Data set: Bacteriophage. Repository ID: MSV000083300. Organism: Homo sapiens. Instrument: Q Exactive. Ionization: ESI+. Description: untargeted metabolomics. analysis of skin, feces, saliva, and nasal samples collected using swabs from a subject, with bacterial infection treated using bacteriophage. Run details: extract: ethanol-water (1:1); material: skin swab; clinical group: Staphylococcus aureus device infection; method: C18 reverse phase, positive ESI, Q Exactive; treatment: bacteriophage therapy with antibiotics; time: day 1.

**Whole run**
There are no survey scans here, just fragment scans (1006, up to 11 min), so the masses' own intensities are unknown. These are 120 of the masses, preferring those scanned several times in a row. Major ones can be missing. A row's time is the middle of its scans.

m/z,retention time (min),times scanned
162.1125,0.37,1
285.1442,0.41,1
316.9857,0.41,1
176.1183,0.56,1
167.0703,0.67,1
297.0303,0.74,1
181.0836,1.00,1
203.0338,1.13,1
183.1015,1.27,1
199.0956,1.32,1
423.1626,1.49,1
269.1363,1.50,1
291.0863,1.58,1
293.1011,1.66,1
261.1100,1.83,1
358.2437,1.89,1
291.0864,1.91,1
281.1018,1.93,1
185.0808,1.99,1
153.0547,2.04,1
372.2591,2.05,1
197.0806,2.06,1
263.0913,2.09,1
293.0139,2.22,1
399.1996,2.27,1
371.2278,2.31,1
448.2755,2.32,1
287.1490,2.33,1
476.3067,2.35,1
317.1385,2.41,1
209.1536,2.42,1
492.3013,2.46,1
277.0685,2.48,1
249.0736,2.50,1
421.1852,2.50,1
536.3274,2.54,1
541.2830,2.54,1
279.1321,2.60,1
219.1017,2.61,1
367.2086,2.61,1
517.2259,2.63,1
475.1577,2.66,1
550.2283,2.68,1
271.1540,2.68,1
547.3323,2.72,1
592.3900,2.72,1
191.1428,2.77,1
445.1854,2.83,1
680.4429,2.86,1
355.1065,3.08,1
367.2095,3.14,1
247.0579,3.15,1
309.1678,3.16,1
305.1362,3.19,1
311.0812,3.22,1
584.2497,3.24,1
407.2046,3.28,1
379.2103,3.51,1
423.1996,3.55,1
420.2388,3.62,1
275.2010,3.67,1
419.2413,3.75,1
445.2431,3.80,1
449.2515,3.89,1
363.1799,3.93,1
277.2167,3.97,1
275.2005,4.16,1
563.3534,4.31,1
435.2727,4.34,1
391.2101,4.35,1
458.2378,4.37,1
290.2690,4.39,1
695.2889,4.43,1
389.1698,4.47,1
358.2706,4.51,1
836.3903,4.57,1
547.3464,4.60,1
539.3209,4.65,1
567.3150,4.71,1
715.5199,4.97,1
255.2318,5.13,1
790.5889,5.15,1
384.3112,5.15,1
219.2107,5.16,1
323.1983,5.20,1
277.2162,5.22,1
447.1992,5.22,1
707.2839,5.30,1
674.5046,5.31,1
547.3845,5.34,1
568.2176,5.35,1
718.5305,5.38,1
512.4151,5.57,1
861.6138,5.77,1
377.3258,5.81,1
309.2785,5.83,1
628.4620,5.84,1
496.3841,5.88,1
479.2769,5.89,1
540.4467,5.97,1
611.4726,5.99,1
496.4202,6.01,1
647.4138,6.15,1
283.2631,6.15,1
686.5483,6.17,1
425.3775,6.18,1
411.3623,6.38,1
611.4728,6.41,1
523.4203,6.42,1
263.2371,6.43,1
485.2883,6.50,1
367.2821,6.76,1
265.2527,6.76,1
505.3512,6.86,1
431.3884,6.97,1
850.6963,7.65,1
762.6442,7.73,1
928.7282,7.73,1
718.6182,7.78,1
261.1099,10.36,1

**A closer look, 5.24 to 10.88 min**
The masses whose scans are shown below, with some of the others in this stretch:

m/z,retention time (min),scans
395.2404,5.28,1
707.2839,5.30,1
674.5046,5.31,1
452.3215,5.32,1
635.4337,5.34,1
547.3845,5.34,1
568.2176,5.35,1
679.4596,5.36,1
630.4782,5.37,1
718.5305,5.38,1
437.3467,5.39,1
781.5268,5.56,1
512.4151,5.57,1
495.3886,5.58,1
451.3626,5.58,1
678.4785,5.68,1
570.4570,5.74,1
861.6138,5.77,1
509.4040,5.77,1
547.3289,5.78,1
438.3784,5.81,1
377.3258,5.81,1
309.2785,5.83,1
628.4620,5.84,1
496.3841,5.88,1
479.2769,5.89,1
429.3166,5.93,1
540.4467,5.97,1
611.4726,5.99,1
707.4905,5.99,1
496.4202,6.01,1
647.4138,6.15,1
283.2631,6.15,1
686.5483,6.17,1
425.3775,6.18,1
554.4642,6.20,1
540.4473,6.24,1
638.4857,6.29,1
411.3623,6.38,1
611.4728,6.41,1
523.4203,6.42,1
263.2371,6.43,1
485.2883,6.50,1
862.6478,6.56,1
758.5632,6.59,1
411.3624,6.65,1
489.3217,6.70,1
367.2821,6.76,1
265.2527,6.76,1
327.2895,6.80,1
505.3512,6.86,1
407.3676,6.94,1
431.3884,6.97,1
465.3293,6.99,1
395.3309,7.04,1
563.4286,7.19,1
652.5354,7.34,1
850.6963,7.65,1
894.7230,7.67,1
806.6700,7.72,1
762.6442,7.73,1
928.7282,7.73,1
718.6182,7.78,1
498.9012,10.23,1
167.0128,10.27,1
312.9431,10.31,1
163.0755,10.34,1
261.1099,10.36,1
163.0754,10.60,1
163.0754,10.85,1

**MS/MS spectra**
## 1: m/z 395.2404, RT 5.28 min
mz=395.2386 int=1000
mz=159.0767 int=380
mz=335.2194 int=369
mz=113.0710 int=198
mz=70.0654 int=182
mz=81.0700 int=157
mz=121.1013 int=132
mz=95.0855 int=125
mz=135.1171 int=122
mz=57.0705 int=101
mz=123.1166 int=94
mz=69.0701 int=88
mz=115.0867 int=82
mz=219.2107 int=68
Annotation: Precursor loses C2H4O2 to 335.2194. Small ions: 159.0767 C6H11N2O3+, 135.1171 C10H15+, 123.1166 C9H15+, 121.1013 C9H13+, 115.0867 C5H11N2O+, 113.0710 C5H9N2O+, 95.0855 C7H11+, 81.0700 C6H9+, 70.0654 C4H8N+, 69.0701 C5H9+. Candidate ion formulas, none certain: C18H31N6O4+, score 0.28. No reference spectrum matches.

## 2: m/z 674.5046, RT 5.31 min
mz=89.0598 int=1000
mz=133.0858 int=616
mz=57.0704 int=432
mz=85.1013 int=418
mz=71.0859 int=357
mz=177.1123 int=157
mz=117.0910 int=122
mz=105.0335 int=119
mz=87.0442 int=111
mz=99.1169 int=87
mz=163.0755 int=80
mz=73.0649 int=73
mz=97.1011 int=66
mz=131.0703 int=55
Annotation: Tentatively CCCCCCCCCCCOCCOCCOCCOCCOCCOCCOCCOCCOCCOCCOCCO or a related isomer (C33H68O12, [M+NH4]+). Estimated probability 0.65. Class: Organooxygen compounds.
Assigned peaks: 57.0704 C4H9+; 71.0859 C5H11+; 73.0649 C4H9O+; 85.1013 C6H13+; 87.0442 C4H7O2+; 89.0598 C4H9O2+; 97.1011 C7H13+; 99.1169 C7H15+; 105.0335 C7H5O+; 117.0910 C6H13O2+; 131.0703 C6H11O3+; 133.0858 C6H13O3+; 163.0755 C10H11O2+; 177.1123 C8H17O4+

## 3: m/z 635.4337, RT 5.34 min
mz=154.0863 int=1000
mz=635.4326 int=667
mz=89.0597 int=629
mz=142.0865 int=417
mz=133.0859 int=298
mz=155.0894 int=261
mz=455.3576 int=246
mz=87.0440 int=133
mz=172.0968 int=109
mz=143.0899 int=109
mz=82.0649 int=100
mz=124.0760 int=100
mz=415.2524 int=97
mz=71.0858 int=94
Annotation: The ion is C31H64NaO11+. Another ion of the same compound would help confirm this.

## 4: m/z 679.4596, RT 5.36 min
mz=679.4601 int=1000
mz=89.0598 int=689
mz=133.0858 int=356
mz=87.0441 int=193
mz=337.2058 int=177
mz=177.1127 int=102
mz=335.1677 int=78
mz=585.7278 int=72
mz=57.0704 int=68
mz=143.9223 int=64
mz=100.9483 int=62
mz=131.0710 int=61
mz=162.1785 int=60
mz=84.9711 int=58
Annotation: Comes out with scan 2, and together they fit one molecule, C33H68O12, as [M+NH4]+ there and [M+Na]+ here. Tentatively CCCCCCCCCCCOCCOCCOCCOCCOCCOCCOCCOCCOCCOCCOCCO or a related isomer (C33H68O12, [M+Na]+). Estimated probability 0.60. Class: Organooxygen compounds. Another ion of the same compound would help confirm this.
Assigned peaks: 57.0704 C4H9+; 87.0441 C4H7O2+; 89.0598 C4H9O2+; 131.0710 C6H11O3+; 133.0858 C6H13O3+; 177.1127 C8H17O4+; 335.1677 C13H28NaO8+; 679.4601 C33H68NaO12+ (precursor)

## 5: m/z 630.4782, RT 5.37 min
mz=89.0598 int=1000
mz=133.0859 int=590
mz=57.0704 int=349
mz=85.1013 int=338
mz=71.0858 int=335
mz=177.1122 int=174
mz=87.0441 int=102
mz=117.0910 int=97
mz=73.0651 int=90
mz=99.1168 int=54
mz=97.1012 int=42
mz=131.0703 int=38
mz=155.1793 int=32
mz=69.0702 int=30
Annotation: Tentatively CCCCCCCCCCCOCCOCCOCCOCCOCCOCCOCCOCCOCCOCCO or a related isomer (C31H64O11, [M+NH4]+). Estimated probability 0.61.
Assigned peaks: 57.0704 C4H9+; 71.0858 C5H11+; 73.0651 C4H9O+; 85.1013 C6H13+; 87.0441 C4H7O2+; 89.0598 C4H9O2+; 97.1012 C7H13+; 99.1168 C7H15+; 117.0910 C6H13O2+; 133.0859 C6H13O3+; 177.1122 C8H17O4+

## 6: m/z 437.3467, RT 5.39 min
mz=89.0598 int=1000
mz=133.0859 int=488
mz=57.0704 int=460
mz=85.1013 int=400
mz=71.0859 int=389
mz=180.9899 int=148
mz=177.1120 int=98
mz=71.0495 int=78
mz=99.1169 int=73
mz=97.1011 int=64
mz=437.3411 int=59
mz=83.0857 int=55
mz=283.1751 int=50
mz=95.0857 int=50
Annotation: Tentatively CCCCCCCCCCCOCCOCCOCCOCCOCCOCCO or a related isomer (C23H48O7, [M+H]+). Estimated probability 0.59. Class: Organooxygen compounds.
Assigned peaks: 57.0704 C4H9+; 71.0495 C4H7O+; 71.0859 C5H11+; 83.0857 C6H11+; 85.1013 C6H13+; 89.0598 C4H9O2+; 95.0857 C7H11+; 97.1011 C7H13+; 99.1169 C7H15+; 133.0859 C6H13O3+; 177.1120 C8H17O4+; 283.1751 C12H27O7+

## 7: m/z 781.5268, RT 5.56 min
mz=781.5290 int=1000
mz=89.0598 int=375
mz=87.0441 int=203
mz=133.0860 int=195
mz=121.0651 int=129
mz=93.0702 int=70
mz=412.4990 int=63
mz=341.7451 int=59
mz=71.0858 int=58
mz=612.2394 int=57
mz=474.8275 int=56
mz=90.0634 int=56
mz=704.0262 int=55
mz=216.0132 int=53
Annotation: Ion C38H78NaO14+, likely [M+Na]+ of C38H78O14; structure open. Another ion of the same compound would help confirm this. Estimated probability 0.75.
Assigned peaks: 71.0858 C5H11+; 87.0441 C4H7O2+; 89.0598 C4H9O2+; 93.0702 C7H9+; 121.0651 C8H9O+; 133.0860 C6H13O3+; 781.5290 C38H78NaO14+ (precursor)

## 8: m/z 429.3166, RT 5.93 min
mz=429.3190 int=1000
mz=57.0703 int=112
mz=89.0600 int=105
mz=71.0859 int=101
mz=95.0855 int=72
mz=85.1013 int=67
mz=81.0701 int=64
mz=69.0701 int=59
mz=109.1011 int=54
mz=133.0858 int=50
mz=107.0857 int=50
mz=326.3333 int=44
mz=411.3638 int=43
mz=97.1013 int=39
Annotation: Small ions: 133.0858 C6H13O3+, 109.1011 C8H13+, 107.0857 C8H11+, 97.1013 C7H13+, 95.0855 C7H11+, 89.0600 C4H9O2+, 85.1013 C6H13+, 81.0701 C6H9+, 71.0859 C5H11+, 69.0701 C5H9+, 57.0703 C4H9+. Formula: undetermined. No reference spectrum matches.

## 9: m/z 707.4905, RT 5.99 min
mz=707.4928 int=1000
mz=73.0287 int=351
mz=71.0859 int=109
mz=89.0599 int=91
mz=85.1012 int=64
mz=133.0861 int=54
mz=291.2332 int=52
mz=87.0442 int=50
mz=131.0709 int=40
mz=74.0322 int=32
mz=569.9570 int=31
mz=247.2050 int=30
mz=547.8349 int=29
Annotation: Ion C35H72NaO12+, likely [M+Na]+ of C35H72O12; structure open. Another ion of the same compound would help confirm this. Estimated probability 0.88.
Assigned peaks: 71.0859 C5H11+; 73.0287 C3H5O2+; 85.1012 C6H13+; 87.0442 C4H7O2+; 89.0599 C4H9O2+; 131.0709 C6H11O3+; 133.0861 C6H13O3+; 247.2050 C17H27O+; 707.4928 C35H72NaO12+ (precursor)

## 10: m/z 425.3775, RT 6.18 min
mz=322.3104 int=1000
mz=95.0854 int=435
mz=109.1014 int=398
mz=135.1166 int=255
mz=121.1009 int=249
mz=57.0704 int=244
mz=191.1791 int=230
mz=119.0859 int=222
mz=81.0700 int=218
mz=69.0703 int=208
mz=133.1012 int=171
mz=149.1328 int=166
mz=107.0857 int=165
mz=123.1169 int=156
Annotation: The ion is C30H49O+. Estimated probability 1.00.
Assigned peaks: 57.0704 C4H9+; 69.0703 C5H9+; 81.0700 C6H9+; 95.0854 C7H11+; 107.0857 C8H11+; 109.1014 C8H13+; 119.0859 C9H11+; 121.1009 C9H13+; 123.1169 C9H15+; 133.1012 C10H13+; 135.1166 C10H15+; 149.1328 C11H17+; 191.1791 C14H23+
Candidates for C30H48O [M+H]+, with the chance of each: Lupenone, C=C(C)C1CCC2(C)CCC3(C)C(CCC4C5(C)CCC(=O)C(C)(C)C5CCC43C)C12: 0.15; other: 0.85

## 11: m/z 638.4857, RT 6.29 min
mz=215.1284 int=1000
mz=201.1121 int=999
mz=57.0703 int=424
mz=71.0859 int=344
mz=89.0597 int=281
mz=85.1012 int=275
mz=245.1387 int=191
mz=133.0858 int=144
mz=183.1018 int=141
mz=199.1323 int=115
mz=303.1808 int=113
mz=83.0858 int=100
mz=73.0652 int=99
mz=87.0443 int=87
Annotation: Ion formula probably C33H68NO10+. Estimated probability 0.54.
Assigned peaks: 57.0703 C4H9+; 71.0859 C5H11+; 73.0652 C4H9O+; 83.0858 C6H11+; 85.1012 C6H13+; 87.0443 C4H7O2+; 89.0597 C4H9O2+; 133.0858 C6H13O3+; 183.1018 C10H15O3+; 199.1323 C11H19O3+; 201.1121 C10H17O4+; 215.1284 C11H19O4+; 245.1387 C12H21O5+; 303.1808 C15H27O6+

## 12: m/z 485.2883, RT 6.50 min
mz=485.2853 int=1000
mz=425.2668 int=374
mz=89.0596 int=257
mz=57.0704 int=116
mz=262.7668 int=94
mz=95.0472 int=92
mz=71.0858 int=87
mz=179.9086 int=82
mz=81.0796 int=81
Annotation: Ion formula probably C27H42NaO6+. This scan alone may not settle the call. Estimated probability 0.86.
Assigned peaks: 57.0704 C4H9+; 71.0858 C5H11+; 95.0472 C4H8NaO+; 425.2668 C25H38NaO4+ (loss of C2H4O2); 485.2853 C27H42NaO6+ (precursor)
Candidates for C27H42O6 [M+Na]+, with the chance of each: COC(=O)CCC(C)C1CCC2C3C(OC(C)=O)CC4CC(O)CCC4(C)C3CC(=O)C12C: 0.40; other: 0.60

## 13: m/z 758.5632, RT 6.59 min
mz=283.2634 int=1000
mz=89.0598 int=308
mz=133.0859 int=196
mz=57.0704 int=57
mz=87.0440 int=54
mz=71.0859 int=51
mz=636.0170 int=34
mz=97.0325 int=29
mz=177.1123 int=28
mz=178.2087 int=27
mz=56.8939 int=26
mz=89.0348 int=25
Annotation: Tentatively CCCCCCCCCCCCCCCC(=O)OCCOCCOCCOCCOCCOCCOCCOCCOCCOCCOCCO or a related isomer (C38H76O13, [M+NH4]+). Estimated probability 0.67.
Assigned peaks: 57.0704 C4H9+; 71.0859 C5H11+; 87.0440 C4H7O2+; 89.0598 C4H9O2+; 133.0859 C6H13O3+; 283.2634 C18H35O2+

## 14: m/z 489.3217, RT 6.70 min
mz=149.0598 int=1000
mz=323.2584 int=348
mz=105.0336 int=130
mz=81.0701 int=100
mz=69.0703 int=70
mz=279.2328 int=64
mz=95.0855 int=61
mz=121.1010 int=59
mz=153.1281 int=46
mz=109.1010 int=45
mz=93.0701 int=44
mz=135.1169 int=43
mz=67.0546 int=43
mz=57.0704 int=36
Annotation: Ion formula probably C29H45O6+. Estimated probability 0.68.
Assigned peaks: 67.0546 C5H7+; 69.0703 C5H9+; 81.0701 C6H9+; 93.0701 C7H9+; 95.0855 C7H11+; 105.0336 C7H5O+; 109.1010 C8H13+; 121.1010 C9H13+; 135.1169 C10H15+; 149.0598 C9H9O2+; 153.1281 C10H17O+; 279.2328 C18H31O2+; 323.2584 C20H35O3+
Candidates for C29H44O6 [M+H]+, with the chance of each: CCCCCCCCC(=O)C=CCCCCCCC(=O)OCCOCCOC(=O)c1ccccc1 (in silico): 0.16; other: 0.84

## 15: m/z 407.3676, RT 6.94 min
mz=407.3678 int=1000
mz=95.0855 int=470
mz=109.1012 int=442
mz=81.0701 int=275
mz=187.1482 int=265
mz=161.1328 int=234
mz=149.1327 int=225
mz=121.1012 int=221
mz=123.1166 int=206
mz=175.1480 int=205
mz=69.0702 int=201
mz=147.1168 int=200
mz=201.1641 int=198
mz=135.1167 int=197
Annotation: The ion is C30H47+. Estimated probability 0.97.
Assigned peaks: 69.0702 C5H9+; 81.0701 C6H9+; 95.0855 C7H11+; 109.1012 C8H13+; 121.1012 C9H13+; 123.1166 C9H15+; 135.1167 C10H15+; 147.1168 C11H15+; 149.1327 C11H17+; 161.1328 C12H17+; 175.1480 C13H19+; 187.1482 C14H19+; 201.1641 C15H21+; 407.3678 C30H47+ (precursor)

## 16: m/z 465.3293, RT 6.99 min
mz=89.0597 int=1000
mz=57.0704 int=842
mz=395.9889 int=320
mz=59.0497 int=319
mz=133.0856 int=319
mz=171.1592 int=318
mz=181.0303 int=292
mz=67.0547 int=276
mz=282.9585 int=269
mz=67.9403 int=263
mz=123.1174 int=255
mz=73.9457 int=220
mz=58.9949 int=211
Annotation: Small ions: 133.0856 C6H13O3+, 89.0597 C4H9O2+, 67.0547 C5H7+. Formula: undetermined. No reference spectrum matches.

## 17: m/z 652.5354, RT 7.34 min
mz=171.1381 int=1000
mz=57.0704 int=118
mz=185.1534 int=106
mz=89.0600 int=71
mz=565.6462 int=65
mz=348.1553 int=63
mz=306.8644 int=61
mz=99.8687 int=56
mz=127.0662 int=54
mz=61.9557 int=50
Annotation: Ion formula probably C35H74NO9+. Estimated probability 0.55.
Assigned peaks: 57.0704 C4H9+; 171.1381 C10H19O2+; 185.1534 C11H21O2+

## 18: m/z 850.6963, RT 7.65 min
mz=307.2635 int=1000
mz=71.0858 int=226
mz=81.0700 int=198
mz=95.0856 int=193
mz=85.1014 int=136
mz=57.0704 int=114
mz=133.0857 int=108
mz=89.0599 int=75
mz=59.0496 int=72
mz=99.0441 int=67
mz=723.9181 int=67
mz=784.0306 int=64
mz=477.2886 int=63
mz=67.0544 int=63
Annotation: Small ions: 133.0857 C6H13O3+, 99.0441 C5H7O2+, 95.0856 C7H11+, 89.0599 C4H9O2+, 85.1014 C6H13+, 81.0700 C6H9+, 71.0858 C5H11+, 67.0544 C5H7+, 59.0496 C3H7O+, 57.0704 C4H9+. Formula: undetermined. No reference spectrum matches.

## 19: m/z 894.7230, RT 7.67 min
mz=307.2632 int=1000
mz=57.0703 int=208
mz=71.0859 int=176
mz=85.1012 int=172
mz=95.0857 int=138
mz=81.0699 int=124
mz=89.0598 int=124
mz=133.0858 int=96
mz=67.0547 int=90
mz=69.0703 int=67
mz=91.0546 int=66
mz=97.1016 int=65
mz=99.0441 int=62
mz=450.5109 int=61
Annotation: Small ions: 133.0858 C6H13O3+, 99.0441 C5H7O2+, 97.1016 C7H13+, 95.0857 C7H11+, 91.0546 C7H7+, 89.0598 C4H9O2+, 85.1012 C6H13+, 81.0699 C6H9+, 71.0859 C5H11+, 69.0703 C5H9+, 67.0547 C5H7+, 57.0703 C4H9+. Formula: undetermined. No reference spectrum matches.

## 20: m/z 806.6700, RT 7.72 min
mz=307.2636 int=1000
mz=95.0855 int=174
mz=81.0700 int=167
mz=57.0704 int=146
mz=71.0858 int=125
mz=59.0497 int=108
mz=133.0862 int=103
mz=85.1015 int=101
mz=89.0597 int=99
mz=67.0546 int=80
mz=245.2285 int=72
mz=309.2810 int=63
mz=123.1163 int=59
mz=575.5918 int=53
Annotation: Small ions: 133.0862 C6H13O3+, 95.0855 C7H11+, 89.0597 C4H9O2+, 85.1015 C6H13+, 81.0700 C6H9+, 71.0858 C5H11+, 67.0546 C5H7+, 57.0704 C4H9+. Formula: undetermined. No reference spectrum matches.

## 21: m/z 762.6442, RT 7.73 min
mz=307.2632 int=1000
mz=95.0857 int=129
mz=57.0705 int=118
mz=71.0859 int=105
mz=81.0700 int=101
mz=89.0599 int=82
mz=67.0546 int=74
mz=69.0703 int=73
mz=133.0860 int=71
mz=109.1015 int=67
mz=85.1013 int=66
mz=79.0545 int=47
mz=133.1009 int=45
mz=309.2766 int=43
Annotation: Small ions: 133.0860 C6H13O3+, 109.1015 C8H13+, 95.0857 C7H11+, 89.0599 C4H9O2+, 85.1013 C6H13+, 81.0700 C6H9+, 71.0859 C5H11+, 69.0703 C5H9+, 67.0546 C5H7+. Formula: undetermined. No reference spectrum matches.

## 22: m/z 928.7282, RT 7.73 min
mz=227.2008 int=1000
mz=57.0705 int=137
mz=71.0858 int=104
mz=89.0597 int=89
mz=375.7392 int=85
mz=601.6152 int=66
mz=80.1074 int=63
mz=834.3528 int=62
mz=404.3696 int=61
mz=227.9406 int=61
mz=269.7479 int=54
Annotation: [M+NH4]+ of C49H98O14; probably CCCCCCCCCCCCCOCCOCCOCCOCCOCCOCCOCCOCCOCCOCCOCCOCCOC(=O)CCCCCCCCCCC or a near isomer. Estimated probability 0.73.
Assigned peaks: 57.0705 C4H9+; 71.0858 C5H11+; 227.2008 C14H27O2+

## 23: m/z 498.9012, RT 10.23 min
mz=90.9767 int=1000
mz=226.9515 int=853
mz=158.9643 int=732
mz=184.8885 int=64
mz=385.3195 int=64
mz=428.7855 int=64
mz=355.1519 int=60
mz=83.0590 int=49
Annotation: Reads as salt cluster ion. Estimated probability 0.96.

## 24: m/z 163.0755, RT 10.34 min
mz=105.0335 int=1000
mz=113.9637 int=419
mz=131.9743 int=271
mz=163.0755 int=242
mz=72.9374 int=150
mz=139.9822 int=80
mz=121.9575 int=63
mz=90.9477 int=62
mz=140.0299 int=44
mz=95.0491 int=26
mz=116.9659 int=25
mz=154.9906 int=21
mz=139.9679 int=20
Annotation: The ion is C10H11O2+. Estimated probability 0.92.
Assigned peaks: 105.0335 C7H5O+ (loss of C3H6O); 163.0755 C10H11O2+ (precursor)

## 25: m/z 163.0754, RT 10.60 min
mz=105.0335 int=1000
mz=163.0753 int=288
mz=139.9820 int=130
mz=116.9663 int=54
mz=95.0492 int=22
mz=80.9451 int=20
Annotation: The ion is C10H11O2+. Estimated probability 1.00.
Assigned peaks: 105.0335 C7H5O+ (loss of C3H6O); 163.0753 C10H11O2+ (precursor)
Candidates for C10H10O2 [M+H]+, with the chance of each: Allyl benzoate, C=CCOC(=O)c1ccccc1: 0.30; Benzoylacetone, CC(=O)CC(=O)c1ccccc1: 0.17; other: 0.53

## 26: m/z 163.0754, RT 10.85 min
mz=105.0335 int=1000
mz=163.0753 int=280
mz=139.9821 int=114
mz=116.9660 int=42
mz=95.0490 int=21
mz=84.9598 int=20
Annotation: The ion is C10H11O2+. Estimated probability 1.00.
Assigned peaks: 105.0335 C7H5O+ (loss of C3H6O); 163.0753 C10H11O2+ (precursor)
Candidates for C10H10O2 [M+H]+, with the chance of each: Allyl benzoate, C=CCOC(=O)c1ccccc1: 0.30; Benzoylacetone, CC(=O)CC(=O)c1ccccc1: 0.17; other: 0.53

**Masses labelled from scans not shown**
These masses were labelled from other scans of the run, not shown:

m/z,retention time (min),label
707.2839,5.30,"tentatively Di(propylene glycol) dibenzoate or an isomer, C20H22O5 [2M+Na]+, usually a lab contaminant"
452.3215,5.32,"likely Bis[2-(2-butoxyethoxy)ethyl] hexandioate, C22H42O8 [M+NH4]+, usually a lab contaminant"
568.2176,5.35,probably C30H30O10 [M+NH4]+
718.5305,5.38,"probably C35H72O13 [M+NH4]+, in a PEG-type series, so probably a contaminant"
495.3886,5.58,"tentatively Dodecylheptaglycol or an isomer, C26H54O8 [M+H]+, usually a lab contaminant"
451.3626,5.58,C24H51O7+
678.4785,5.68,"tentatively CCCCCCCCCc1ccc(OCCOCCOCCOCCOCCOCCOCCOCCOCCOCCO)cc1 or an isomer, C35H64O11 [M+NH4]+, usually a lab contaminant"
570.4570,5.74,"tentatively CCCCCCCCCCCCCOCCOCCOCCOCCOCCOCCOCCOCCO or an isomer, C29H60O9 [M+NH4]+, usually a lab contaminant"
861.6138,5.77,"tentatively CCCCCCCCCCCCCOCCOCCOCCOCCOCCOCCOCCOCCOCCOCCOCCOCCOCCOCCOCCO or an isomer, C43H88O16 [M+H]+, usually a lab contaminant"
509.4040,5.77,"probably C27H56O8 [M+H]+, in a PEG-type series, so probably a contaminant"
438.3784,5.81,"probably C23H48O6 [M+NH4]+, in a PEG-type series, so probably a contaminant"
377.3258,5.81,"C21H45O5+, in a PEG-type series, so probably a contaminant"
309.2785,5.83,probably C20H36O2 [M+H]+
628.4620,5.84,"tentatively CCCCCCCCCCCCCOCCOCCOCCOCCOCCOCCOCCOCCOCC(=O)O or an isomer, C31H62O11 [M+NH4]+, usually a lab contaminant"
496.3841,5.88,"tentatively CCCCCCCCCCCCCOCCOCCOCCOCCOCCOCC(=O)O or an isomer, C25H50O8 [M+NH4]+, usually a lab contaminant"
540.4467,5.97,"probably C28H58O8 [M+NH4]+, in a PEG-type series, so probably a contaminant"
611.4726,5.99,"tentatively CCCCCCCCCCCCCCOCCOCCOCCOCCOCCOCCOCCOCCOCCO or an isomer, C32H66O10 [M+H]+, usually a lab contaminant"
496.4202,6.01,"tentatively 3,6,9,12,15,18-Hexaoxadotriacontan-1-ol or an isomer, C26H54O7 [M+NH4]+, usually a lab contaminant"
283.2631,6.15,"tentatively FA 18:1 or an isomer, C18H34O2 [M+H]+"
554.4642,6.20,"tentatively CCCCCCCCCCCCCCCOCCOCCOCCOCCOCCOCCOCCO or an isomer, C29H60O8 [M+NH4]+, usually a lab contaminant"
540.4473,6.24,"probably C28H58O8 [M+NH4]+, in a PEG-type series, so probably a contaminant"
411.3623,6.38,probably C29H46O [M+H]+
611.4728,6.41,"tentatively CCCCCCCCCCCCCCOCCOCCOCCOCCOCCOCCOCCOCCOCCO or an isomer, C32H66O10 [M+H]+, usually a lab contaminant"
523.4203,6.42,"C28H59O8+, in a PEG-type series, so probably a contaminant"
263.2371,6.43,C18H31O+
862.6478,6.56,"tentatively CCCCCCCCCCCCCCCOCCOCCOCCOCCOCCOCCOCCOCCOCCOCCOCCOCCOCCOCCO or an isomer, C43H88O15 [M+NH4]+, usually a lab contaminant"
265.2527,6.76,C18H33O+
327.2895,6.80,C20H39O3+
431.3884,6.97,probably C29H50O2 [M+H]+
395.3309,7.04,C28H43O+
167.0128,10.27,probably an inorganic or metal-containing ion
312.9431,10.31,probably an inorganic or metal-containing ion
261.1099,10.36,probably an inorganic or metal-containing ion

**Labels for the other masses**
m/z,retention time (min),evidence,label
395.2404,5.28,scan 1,no label
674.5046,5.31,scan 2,"tentatively CCCCCCCCCCCOCCOCCOCCOCCOCCOCCOCCOCCOCCOCCOCCO or an isomer, C33H68O12 [M+NH4]+, usually a lab contaminant"
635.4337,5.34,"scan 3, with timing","probably [M+Na]+ of the molecule that gives 630.4782 (tentatively CCCCCCCCCCCOCCOCCOCCOCCOCCOCCOCCOCCOCCOCCO or an isomer), usually a lab contaminant"
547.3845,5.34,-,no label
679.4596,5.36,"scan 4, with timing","probably [M+Na]+ of the molecule that gives 674.5046 (C33H68O12), usually a lab contaminant"
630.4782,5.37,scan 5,"tentatively CCCCCCCCCCCOCCOCCOCCOCCOCCOCCOCCOCCOCCOCCO or an isomer, C31H64O11 [M+NH4]+, usually a lab contaminant"
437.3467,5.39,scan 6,"tentatively CCCCCCCCCCCOCCOCCOCCOCCOCCOCCO or an isomer, C23H48O7 [M+H]+, usually a lab contaminant"
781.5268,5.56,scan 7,probably C38H78O14 [M+Na]+
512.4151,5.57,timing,"probably [M+NH4]+ of the molecule that gives 495.3886 (tentatively Dodecylheptaglycol or an isomer), usually a lab contaminant"
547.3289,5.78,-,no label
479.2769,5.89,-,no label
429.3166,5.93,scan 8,no label
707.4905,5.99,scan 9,probably C35H72O12 [M+Na]+
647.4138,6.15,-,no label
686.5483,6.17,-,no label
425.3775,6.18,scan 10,C30H49O+
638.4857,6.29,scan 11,tentatively C33H68NO10+
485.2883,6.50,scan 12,tentatively C27H42NaO6+
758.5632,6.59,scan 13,"tentatively CCCCCCCCCCCCCCCC(=O)OCCOCCOCCOCCOCCOCCOCCOCCOCCOCCOCCO or an isomer, C38H76O13 [M+NH4]+, usually a lab contaminant"
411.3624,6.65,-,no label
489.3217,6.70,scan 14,tentatively C29H45O6+
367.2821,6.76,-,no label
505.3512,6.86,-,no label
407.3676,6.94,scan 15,C30H47+
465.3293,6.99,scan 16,no label
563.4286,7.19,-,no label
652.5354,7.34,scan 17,tentatively C35H74NO9+
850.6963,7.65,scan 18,no label
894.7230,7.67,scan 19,no label
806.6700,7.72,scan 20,no label
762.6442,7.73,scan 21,no label
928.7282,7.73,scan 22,"likely CCCCCCCCCCCCCOCCOCCOCCOCCOCCOCCOCCOCCOCCOCCOCCOCCOC(=O)CCCCCCCCCCC or an isomer, C49H98O14 [M+NH4]+, usually a lab contaminant"
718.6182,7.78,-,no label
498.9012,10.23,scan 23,probably a salt cluster ion
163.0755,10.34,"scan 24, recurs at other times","C10H11O2+ (perhaps background, or a peak's tail)"
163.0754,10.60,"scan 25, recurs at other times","C10H11O2+ (perhaps background, or a peak's tail)"
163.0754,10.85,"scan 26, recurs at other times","C10H11O2+ (perhaps background, or a peak's tail)"

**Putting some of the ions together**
- At 5.31 min, 2 masses probably come from one molecule, tentatively CCCCCCCCCCCOCCOCCOCCOCCOCCOCCOCCOCCOCCOCCOCCO or an isomer (C33H68O12), usually a lab contaminant: 674.5046 [M+NH4]+ and 679.4596 [M+Na]+.
- At 5.37 min, 2 masses probably come from one molecule, tentatively CCCCCCCCCCCOCCOCCOCCOCCOCCOCCOCCOCCOCCOCCO or an isomer (C31H64O11), usually a lab contaminant: 630.4782 [M+NH4]+ and 635.4337 [M+Na]+.
- At 5.58 min, 2 masses probably come from one molecule, tentatively Dodecylheptaglycol or an isomer (C26H54O8), usually a lab contaminant: 495.3886 [M+H]+ and 512.4151 [M+NH4]+.